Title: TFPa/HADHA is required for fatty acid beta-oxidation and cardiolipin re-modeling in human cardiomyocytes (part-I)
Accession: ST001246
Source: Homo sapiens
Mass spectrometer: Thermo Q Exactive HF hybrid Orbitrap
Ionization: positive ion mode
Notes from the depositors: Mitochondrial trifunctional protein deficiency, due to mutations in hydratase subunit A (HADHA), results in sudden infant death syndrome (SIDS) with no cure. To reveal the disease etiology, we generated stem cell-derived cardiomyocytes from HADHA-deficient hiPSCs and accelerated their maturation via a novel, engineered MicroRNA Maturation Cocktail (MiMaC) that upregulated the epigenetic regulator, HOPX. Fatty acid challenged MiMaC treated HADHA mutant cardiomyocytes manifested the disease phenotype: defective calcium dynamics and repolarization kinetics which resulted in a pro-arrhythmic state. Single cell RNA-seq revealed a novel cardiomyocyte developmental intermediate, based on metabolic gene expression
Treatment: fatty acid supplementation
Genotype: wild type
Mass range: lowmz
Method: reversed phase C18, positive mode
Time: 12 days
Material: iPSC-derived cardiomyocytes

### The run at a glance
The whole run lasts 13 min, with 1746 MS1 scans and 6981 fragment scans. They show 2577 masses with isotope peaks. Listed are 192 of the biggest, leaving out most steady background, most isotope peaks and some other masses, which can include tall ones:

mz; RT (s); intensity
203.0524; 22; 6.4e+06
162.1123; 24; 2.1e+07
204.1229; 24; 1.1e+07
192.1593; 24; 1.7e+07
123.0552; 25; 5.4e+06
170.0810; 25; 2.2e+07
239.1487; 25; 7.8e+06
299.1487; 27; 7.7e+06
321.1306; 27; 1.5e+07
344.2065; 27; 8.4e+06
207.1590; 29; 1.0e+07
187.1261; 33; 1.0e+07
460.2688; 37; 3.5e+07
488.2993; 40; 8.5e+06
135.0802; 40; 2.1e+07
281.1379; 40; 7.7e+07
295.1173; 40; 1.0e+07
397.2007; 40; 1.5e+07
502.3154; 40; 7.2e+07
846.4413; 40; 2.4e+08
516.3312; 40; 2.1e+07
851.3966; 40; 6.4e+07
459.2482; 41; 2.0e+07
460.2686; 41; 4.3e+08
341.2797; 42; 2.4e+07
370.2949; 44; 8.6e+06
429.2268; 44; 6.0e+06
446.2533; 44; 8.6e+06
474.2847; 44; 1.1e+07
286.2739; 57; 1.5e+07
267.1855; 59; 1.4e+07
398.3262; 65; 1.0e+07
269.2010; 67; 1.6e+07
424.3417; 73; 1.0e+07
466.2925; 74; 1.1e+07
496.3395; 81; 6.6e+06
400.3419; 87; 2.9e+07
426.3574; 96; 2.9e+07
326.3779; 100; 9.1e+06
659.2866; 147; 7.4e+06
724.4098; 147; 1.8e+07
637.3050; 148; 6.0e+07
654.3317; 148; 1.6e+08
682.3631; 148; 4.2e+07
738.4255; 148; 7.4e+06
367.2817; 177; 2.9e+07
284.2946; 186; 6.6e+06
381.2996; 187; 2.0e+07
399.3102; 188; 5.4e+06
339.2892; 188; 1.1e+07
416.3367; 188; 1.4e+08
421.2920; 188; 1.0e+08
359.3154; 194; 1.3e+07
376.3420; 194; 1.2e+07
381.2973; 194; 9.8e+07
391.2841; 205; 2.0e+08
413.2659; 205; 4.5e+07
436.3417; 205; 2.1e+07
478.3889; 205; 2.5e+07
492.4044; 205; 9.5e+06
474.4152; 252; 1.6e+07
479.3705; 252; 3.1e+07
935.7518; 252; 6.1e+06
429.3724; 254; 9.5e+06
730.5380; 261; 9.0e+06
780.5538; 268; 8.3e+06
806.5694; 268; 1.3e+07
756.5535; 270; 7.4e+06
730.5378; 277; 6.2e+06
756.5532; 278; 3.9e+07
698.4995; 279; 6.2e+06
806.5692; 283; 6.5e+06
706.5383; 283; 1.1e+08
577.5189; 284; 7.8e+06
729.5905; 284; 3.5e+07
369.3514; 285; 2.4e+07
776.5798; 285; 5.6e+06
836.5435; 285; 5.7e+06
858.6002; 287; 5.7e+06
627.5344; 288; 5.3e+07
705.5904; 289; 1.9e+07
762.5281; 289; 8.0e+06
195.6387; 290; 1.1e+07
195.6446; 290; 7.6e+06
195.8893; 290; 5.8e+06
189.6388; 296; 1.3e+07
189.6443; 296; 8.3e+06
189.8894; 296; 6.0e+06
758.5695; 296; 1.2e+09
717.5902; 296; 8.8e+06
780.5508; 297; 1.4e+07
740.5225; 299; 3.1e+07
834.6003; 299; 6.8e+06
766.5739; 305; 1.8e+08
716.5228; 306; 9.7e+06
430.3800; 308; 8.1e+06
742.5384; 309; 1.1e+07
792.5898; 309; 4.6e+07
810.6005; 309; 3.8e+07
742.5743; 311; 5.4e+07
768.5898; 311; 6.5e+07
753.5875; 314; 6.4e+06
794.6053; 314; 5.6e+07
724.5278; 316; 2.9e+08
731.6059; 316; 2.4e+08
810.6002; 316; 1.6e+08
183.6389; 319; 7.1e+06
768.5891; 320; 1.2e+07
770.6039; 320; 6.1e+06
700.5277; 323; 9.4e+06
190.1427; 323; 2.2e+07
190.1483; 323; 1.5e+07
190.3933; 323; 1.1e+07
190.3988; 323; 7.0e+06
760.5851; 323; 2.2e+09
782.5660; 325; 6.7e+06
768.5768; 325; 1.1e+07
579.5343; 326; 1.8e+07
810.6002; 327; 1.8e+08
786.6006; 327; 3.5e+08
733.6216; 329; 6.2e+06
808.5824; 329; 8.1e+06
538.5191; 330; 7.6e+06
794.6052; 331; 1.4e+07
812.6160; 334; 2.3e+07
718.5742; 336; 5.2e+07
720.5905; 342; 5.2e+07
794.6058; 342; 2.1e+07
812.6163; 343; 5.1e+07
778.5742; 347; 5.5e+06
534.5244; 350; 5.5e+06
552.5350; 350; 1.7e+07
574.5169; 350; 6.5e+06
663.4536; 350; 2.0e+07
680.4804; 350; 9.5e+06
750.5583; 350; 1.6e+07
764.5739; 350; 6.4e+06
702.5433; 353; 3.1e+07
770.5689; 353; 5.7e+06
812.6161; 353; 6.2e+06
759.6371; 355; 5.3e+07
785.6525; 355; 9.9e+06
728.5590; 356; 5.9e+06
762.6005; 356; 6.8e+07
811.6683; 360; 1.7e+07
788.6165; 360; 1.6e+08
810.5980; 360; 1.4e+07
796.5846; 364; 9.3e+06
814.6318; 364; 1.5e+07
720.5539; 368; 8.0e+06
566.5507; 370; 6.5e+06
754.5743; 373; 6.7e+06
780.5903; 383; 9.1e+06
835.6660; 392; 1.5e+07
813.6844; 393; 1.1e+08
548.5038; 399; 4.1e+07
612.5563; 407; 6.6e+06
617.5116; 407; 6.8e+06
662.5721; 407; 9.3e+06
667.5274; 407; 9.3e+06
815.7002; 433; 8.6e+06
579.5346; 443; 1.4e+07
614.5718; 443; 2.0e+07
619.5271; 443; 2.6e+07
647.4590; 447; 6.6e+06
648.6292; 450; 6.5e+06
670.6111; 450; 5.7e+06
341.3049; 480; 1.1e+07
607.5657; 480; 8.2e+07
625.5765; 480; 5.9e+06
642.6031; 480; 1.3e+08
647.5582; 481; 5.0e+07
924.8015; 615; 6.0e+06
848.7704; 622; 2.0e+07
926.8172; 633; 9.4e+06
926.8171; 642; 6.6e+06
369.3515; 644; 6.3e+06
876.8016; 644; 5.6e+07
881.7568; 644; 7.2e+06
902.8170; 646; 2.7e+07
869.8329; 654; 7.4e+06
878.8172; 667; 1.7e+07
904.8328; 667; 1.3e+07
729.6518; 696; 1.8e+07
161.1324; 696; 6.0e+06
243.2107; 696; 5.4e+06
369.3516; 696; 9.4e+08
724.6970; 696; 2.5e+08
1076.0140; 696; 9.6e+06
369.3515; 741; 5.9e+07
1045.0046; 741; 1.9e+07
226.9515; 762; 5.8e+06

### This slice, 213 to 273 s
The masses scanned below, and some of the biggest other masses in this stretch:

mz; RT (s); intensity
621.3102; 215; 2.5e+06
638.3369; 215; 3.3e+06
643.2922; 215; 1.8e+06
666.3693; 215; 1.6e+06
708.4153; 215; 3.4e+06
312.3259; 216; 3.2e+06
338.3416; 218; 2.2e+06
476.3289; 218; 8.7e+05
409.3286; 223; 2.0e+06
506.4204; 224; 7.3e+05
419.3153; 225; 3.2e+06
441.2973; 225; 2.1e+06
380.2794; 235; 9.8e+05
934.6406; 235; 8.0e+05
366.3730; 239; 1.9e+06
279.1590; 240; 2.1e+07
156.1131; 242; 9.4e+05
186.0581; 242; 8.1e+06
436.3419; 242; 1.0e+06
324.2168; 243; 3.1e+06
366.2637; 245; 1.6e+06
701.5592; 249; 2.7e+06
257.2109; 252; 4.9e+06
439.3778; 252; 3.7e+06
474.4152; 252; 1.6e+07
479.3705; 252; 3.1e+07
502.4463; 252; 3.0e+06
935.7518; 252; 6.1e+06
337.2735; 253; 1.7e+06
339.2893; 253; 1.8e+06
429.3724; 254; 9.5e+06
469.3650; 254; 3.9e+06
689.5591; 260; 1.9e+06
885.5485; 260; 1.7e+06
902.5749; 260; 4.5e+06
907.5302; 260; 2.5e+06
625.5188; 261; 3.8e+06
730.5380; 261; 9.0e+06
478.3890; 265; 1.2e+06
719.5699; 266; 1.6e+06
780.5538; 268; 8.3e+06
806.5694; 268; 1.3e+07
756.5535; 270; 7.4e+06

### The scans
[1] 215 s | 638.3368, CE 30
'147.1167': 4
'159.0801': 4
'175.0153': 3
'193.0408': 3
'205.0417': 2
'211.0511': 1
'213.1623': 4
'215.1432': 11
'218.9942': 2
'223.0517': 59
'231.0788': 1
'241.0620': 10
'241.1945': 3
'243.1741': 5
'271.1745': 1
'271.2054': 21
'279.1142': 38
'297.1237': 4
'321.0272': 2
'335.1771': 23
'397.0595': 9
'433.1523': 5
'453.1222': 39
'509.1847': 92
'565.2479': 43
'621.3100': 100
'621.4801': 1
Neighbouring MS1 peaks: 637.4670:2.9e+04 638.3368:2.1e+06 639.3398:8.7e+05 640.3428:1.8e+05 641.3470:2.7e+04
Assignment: Best ion formula, uncertain: C33H54NO7P2+. (p = 0.59).
Candidates for C33H50O7P2 [M+NH4]+, with the chance of each:
- CC(C)(C)c1ccc(OP2OCC3(CO2)COP(=O)(Oc2ccc(C(C)(C)C)cc2C(C)(C)C)OC3)c(C(C)(C)C)c1: 0.39
- not listed: 0.61
Fragment ions:
- 621.3100 C33H51O7P2+ loss of NH3
- 565.2479 C29H43O7P2+ loss of C4H11N
- 509.1847 C25H35O7P2+
- 453.1222 C21H27O7P2+
- 397.0595 C17H19O7P2+
- 335.1771 C19H28O3P+
- 279.1142 C15H20O3P+
- 271.2054 C19H27O+
- 243.1741 C17H23O+
- 241.0620 C11H14O4P+
- 223.0517 C11H12O3P+
- 215.1432 C15H19O+
- 159.0801 C11H11O+

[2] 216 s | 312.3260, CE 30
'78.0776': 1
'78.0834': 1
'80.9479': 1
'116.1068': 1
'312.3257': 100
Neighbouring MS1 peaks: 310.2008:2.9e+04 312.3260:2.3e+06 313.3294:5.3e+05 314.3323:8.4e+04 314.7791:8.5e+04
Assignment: Composition C20H42NO+; not identified further. This scan alone may not settle the call.

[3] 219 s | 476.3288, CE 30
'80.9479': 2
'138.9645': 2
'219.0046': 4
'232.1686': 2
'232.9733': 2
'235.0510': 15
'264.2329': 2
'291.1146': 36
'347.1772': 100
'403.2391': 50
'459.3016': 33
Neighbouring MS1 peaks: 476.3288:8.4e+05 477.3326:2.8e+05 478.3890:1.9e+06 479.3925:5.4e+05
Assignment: Tentatively bis(2,4-ditert-butylphenyl) hydrogen phosphite, CC(C)(C)c1ccc(OP(O)Oc2ccc(C(C)(C)C)cc2C(C)(C)C)c(C(C)(C)C)c1 (C28H43O3P, [M+NH4]+). (p = 0.56).
Candidates for C28H43O3P [M+NH4]+, with the chance of each:
- bis(2,4-ditert-butylphenyl) hydrogen phosphite, CC(C)(C)c1ccc(OP(O)Oc2ccc(C(C)(C)C)cc2C(C)(C)C)c(C(C)(C)C)c1: 0.56
- not listed: 0.44
Fragment ions:
- 459.3016 C28H44O3P+ loss of NH3
- 403.2391 C24H36O3P+ loss of C4H11N
- 347.1772 C20H28O3P+
- 291.1146 C16H20O3P+
- 235.0510 C12H12O3P+

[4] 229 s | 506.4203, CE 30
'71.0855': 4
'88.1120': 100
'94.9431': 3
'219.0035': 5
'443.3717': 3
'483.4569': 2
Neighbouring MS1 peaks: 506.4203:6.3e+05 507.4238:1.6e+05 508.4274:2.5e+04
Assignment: Fragments with one fitting formula: 88.1120 C5H14N+. Ranked ion formulas (unconfirmed): C31H56NO4+, score 0.61.

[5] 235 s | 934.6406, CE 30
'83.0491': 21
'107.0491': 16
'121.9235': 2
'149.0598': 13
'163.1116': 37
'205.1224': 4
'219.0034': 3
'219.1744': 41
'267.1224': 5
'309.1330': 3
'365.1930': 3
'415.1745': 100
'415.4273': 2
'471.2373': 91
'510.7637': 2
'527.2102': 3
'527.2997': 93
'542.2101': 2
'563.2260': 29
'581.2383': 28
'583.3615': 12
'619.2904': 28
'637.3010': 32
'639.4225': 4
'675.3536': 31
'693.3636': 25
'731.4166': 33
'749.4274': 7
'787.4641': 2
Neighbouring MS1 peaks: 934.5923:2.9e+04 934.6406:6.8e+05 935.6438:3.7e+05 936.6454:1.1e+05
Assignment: [M+NH4]+ of C56H84O10, probably CC(C)(C)c1cc(CCC(=O)OCC(CO)(COC(=O)CCc2cc(C(C)(C)C)c(O)c(C(C)(C)C)c2)COC(=O)CCc2cc(C(C)(C)C)c(O)c(C(C)(C)C)c2)cc(C(C)(C)C)c1O. (p = 0.74).
Candidates for C56H84O10 [M+NH4]+, with the chance of each:
- CC(C)(C)c1cc(CCC(=O)OCC(CO)(COC(=O)CCc2cc(C(C)(C)C)c(O)c(C(C)(C)C)c2)COC(=O)CCc2cc(C(C)(C)C)c(O)c(C(C)(C)C)c2)cc(C(C)(C)C)c1O: 0.74
- not listed: 0.26
Fragment ions:
- 749.4274 C44H61O10+
- 693.3636 C40H53O10+
- 637.3010 C36H45O10+
- 583.3615 C35H51O7+
- 581.2383 C32H37O10+
- 527.2997 C31H43O7+
- 471.2373 C27H35O7+
- 415.1745 C23H27O7+
- 267.1224 C14H19O5+
- 219.1744 C15H23O+
- 205.1224 C13H17O2+
- 163.1116 C11H15O+
- 149.0598 C9H9O2+
- 107.0491 C7H7O+ hydroxybenzyl
- 83.0491 C5H7O+

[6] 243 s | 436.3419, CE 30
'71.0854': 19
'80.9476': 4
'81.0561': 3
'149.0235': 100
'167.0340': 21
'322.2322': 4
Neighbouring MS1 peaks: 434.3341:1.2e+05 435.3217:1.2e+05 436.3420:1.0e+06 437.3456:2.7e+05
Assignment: C26H46NO4+; most likely C26H42O4 as [M+NH4]+. No structure assigned. (p = 0.93).
Candidates for C26H42O4 [M+NH4]+, with the chance of each:
- Dinonyl phthalate, CCCCCCCCCOC(=O)c1ccccc1C(=O)OCCCCCCCCC: 0.11
- Octyl decyl phthalate, CCCCCCCCCCOC(=O)c1ccccc1C(=O)OCCCCCCCC: 0.05
- 1-O-heptyl 2-O-undecyl benzene-1,2-dicarboxylate, CCCCCCCCCCCOC(=O)c1ccccc1C(=O)OCCCCCCC: 0.04
- bis(2-ethylheptyl) benzene-1,2-dicarboxylate, CCCCCC(CC)COC(=O)c1ccccc1C(=O)OCC(CC)CCCCC: 0.03
- not listed: 0.77
Fragment ions:
- 167.0340 C8H7O4+
- 149.0235 C8H5O3+
- 71.0854 C5H11+

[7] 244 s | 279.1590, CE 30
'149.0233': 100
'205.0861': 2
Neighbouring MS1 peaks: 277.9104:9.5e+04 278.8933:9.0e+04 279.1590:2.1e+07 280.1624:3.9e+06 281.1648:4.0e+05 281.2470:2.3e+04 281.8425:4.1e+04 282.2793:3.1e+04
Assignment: Tentatively Dibutyl phthalate, CCCCOC(=O)c1ccccc1C(=O)OCCCC or a related isomer (C16H22O4, [M+H]+). (p = 0.60).
Candidates for C16H22O4 [M+H]+, with the chance of each:
- Dibutyl phthalate, CCCCOC(=O)c1ccccc1C(=O)OCCCC: 0.44
- Diisobutyl phthalate, CC(C)COC(=O)c1ccccc1C(=O)OCC(C)C: 0.07
- Octyl hydrogen phthalate, CCCCCCCCOC(=O)c1ccccc1C(=O)O: 0.06
- not listed: 0.43
Fragment ions:
- 149.0233 C8H5O3+

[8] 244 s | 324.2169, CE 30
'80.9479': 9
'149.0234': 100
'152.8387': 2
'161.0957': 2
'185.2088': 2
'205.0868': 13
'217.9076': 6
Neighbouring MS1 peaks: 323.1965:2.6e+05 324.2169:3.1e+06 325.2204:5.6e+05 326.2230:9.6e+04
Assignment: C18H30NO4+; most likely C18H26O4 as [M+NH4]+. No structure assigned. (p = 0.98). Likely class: Benzene and substituted derivatives.
Candidates for C18H26O4 [M+NH4]+, with the chance of each:
- 1-O-butyl 2-O-hexyl benzene-1,2-dicarboxylate, CCCCCCOC(=O)c1ccccc1C(=O)OCCCC: 0.12
- not listed: 0.88
Fragment ions:
- 149.0234 C8H5O3+

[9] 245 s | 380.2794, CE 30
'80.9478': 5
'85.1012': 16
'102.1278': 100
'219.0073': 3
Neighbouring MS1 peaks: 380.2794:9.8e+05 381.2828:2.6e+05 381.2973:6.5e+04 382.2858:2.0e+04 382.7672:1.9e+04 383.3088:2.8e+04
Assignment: Best ion formula, uncertain: C22H38NO4+. (p = 0.82).
Fragment ions:
- 102.1278 C6H16N+
- 85.1012 C6H13+

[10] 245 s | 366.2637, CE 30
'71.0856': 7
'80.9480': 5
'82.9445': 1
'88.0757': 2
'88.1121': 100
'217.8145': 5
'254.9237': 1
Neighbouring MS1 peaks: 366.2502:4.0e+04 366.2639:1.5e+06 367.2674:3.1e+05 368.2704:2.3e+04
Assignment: Best ion formula, uncertain: C21H36NO4+. (p = 0.74).
Fragment ions:
- 88.1121 C5H14N+
- 71.0856 C5H11+

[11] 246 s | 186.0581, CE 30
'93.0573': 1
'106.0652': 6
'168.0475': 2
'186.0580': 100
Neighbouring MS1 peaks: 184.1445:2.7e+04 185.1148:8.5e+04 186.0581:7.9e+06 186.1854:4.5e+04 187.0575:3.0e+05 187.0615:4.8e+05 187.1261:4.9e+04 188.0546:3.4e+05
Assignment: Best ion formula, uncertain: C8H12NO2S+. This spectrum alone may not be enough to confirm it. (p = 0.81).
Fragment ions:
- 186.0580 C8H12NO2S+ precursor
- 168.0475 C8H10NOS+ loss of H2O
- 106.0652 C7H8N+ loss of CH4O2S
- 93.0573 C6H7N+•

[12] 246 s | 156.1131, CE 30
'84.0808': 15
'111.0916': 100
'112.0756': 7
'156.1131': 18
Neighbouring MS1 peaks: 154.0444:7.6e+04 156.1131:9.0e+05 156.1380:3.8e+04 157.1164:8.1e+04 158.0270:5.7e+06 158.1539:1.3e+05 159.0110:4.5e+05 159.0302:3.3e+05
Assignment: C7H14N3O+; most likely C7H13N3O as [M+H]+. No structure assigned. (p = 0.71).
Fragment ions:
- 156.1131 C7H14N3O+ precursor
- 112.0756 C6H10NO+ loss of CH4N2
- 111.0916 C6H11N2+ loss of CH3NO
- 84.0808 C5H10N+ loss of C2H4N2O

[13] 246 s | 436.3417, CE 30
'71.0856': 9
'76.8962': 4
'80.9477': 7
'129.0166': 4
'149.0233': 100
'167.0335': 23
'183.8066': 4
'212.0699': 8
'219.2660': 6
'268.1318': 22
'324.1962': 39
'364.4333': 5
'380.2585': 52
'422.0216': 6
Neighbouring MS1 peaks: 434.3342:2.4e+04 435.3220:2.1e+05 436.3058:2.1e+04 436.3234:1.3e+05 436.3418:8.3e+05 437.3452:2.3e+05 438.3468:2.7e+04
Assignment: C26H46NO4+; most likely C26H42O4 as [M+NH4]+. No structure assigned. This scan alone may not settle the call. (p = 0.87).
Candidates for C26H42O4 [M+NH4]+, with the chance of each:
- Dinonyl phthalate, CCCCCCCCCOC(=O)c1ccccc1C(=O)OCCCCCCCCC: 0.10
- Octyl decyl phthalate, CCCCCCCCCCOC(=O)c1ccccc1C(=O)OCCCCCCCC: 0.05
- 1-O-heptyl 2-O-undecyl benzene-1,2-dicarboxylate, CCCCCCCCCCCOC(=O)c1ccccc1C(=O)OCCCCCCC: 0.03
- bis(2-ethylheptyl) benzene-1,2-dicarboxylate, CCCCCC(CC)COC(=O)c1ccccc1C(=O)OCC(CC)CCCCC: 0.03
- not listed: 0.79
Fragment ions:
- 167.0335 C8H7O4+
- 149.0233 C8H5O3+
- 71.0856 C5H11+

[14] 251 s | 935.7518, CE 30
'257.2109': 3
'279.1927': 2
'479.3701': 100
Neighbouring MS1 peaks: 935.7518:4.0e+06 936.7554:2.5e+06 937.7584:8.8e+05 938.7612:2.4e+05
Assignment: Best ion formula, uncertain: C54H104NaO10+. (p = 0.86). Likely class: Glycerolipids.
Fragment ions:
- 479.3701 C27H52NaO5+

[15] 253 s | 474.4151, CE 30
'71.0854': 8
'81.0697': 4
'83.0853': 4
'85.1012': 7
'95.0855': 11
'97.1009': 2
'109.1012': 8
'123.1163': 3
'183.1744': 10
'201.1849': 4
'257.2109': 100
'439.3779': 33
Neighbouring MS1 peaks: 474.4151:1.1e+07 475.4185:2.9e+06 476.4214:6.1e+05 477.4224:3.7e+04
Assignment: Level 3: DG 12:0_12:0 | C27H52O5 | [M+NH4]+.
Fragment ions:
- 439.3779 C27H51O4+ loss of H2O + NH3
- 257.2109 C15H29O3+
- 201.1849 C12H25O2+
- 183.1744 C12H23O+
- 109.1012 C8H13+
- 95.0855 C7H11+
- 85.1012 C6H13+
- 71.0854 C5H11+

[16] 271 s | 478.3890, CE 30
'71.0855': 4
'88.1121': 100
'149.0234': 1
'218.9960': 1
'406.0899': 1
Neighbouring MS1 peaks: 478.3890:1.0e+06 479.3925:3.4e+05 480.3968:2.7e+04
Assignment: Best ion formula, uncertain: C29H52NO4+. (p = 0.74).
Fragment ions:
- 88.1121 C5H14N+
- 71.0855 C5H11+

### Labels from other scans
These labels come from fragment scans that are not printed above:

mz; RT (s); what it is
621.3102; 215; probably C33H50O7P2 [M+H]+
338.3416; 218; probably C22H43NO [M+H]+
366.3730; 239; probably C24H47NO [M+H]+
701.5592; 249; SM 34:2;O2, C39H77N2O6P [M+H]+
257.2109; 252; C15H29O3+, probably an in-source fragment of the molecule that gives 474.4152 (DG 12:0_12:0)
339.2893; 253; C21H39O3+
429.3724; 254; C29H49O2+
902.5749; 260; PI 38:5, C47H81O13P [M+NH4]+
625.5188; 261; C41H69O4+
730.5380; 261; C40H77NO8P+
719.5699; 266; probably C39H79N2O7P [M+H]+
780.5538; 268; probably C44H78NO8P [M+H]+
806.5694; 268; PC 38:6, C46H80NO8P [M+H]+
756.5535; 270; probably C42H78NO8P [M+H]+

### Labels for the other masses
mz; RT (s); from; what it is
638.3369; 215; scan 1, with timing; probably [M+NH4]+ of the molecule that gives 621.3102 (C33H50O7P2)
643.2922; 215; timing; probably [M+Na]+ of the molecule that gives 621.3102 (C33H50O7P2)
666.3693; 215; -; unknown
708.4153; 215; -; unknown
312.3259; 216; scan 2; probably C20H42NO+
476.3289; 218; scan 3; tentatively bis(2,4-ditert-butylphenyl) hydrogen phosphite, C28H43O3P [M+NH4]+, usually a lab contaminant
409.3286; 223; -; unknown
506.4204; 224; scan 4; unknown
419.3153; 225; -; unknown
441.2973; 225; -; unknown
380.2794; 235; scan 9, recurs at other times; tentatively C22H38NO4+ (perhaps background, or a peak's tail)
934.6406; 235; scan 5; likely CC(C)(C)c1cc(CCC(=O)OCC(CO)(COC(=O)CCc2cc(C(C)(C)C)c(O)c(C(C)(C)C)c2)COC(=O)CCc2cc(C(C)(C)C)c(O)c(C(C)(C)C)c2)cc(C(C)(C)C)c1O, C56H84O10 [M+NH4]+, usually a lab contaminant
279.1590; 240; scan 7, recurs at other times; tentatively Dibutyl phthalate or an isomer, C16H22O4 [M+H]+, usually a lab contaminant (perhaps background, or a peak's tail)
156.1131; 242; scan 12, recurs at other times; probably C7H13N3O [M+H]+ (perhaps background, or a peak's tail)
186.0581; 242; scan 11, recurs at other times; tentatively C8H12NO2S+ (perhaps background, or a peak's tail)
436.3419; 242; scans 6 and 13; probably C26H42O4 [M+NH4]+
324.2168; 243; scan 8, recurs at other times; probably C18H26O4 [M+NH4]+ (perhaps background, or a peak's tail)
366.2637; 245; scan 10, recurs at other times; tentatively C21H36NO4+ (perhaps background, or a peak's tail)
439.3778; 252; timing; probably [M+H-H2O]+ of the molecule that gives 474.4152 (DG 12:0_12:0)
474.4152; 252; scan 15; DG 12:0_12:0, C27H52O5 [M+NH4]+
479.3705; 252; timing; probably [M+Na]+ of the molecule that gives 474.4152 (DG 12:0_12:0)
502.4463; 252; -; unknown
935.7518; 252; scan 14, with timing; probably [2M+Na]+ of the molecule that gives 474.4152 (DG 12:0_12:0)
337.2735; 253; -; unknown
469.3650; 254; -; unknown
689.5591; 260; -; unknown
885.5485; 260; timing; probably [M+H]+ of the molecule that gives 902.5749 (PI 38:5)
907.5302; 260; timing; probably [M+Na]+ of the molecule that gives 902.5749 (PI 38:5)
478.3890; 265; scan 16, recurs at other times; tentatively C29H52NO4+ (perhaps background, or a peak's tail)

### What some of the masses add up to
- At 215 s, 3 masses probably come from one molecule, C33H50O7P2: 621.3102 [M+H]+, 643.2922 [M+Na]+ and 638.3369 [M+NH4]+.
- At 252 s, 5 masses probably come from one molecule, DG 12:0_12:0 (C27H52O5): 474.4152 [M+NH4]+, 479.3705 [M+Na]+, 439.3778 [M+H-H2O]+, 935.7518 [2M+Na]+ and 257.2109 fragment.
- At 260 s, 3 masses probably come from one molecule, PI 38:5 (C47H81O13P): 902.5749 [M+NH4]+, 885.5485 [M+H]+ and 907.5302 [M+Na]+.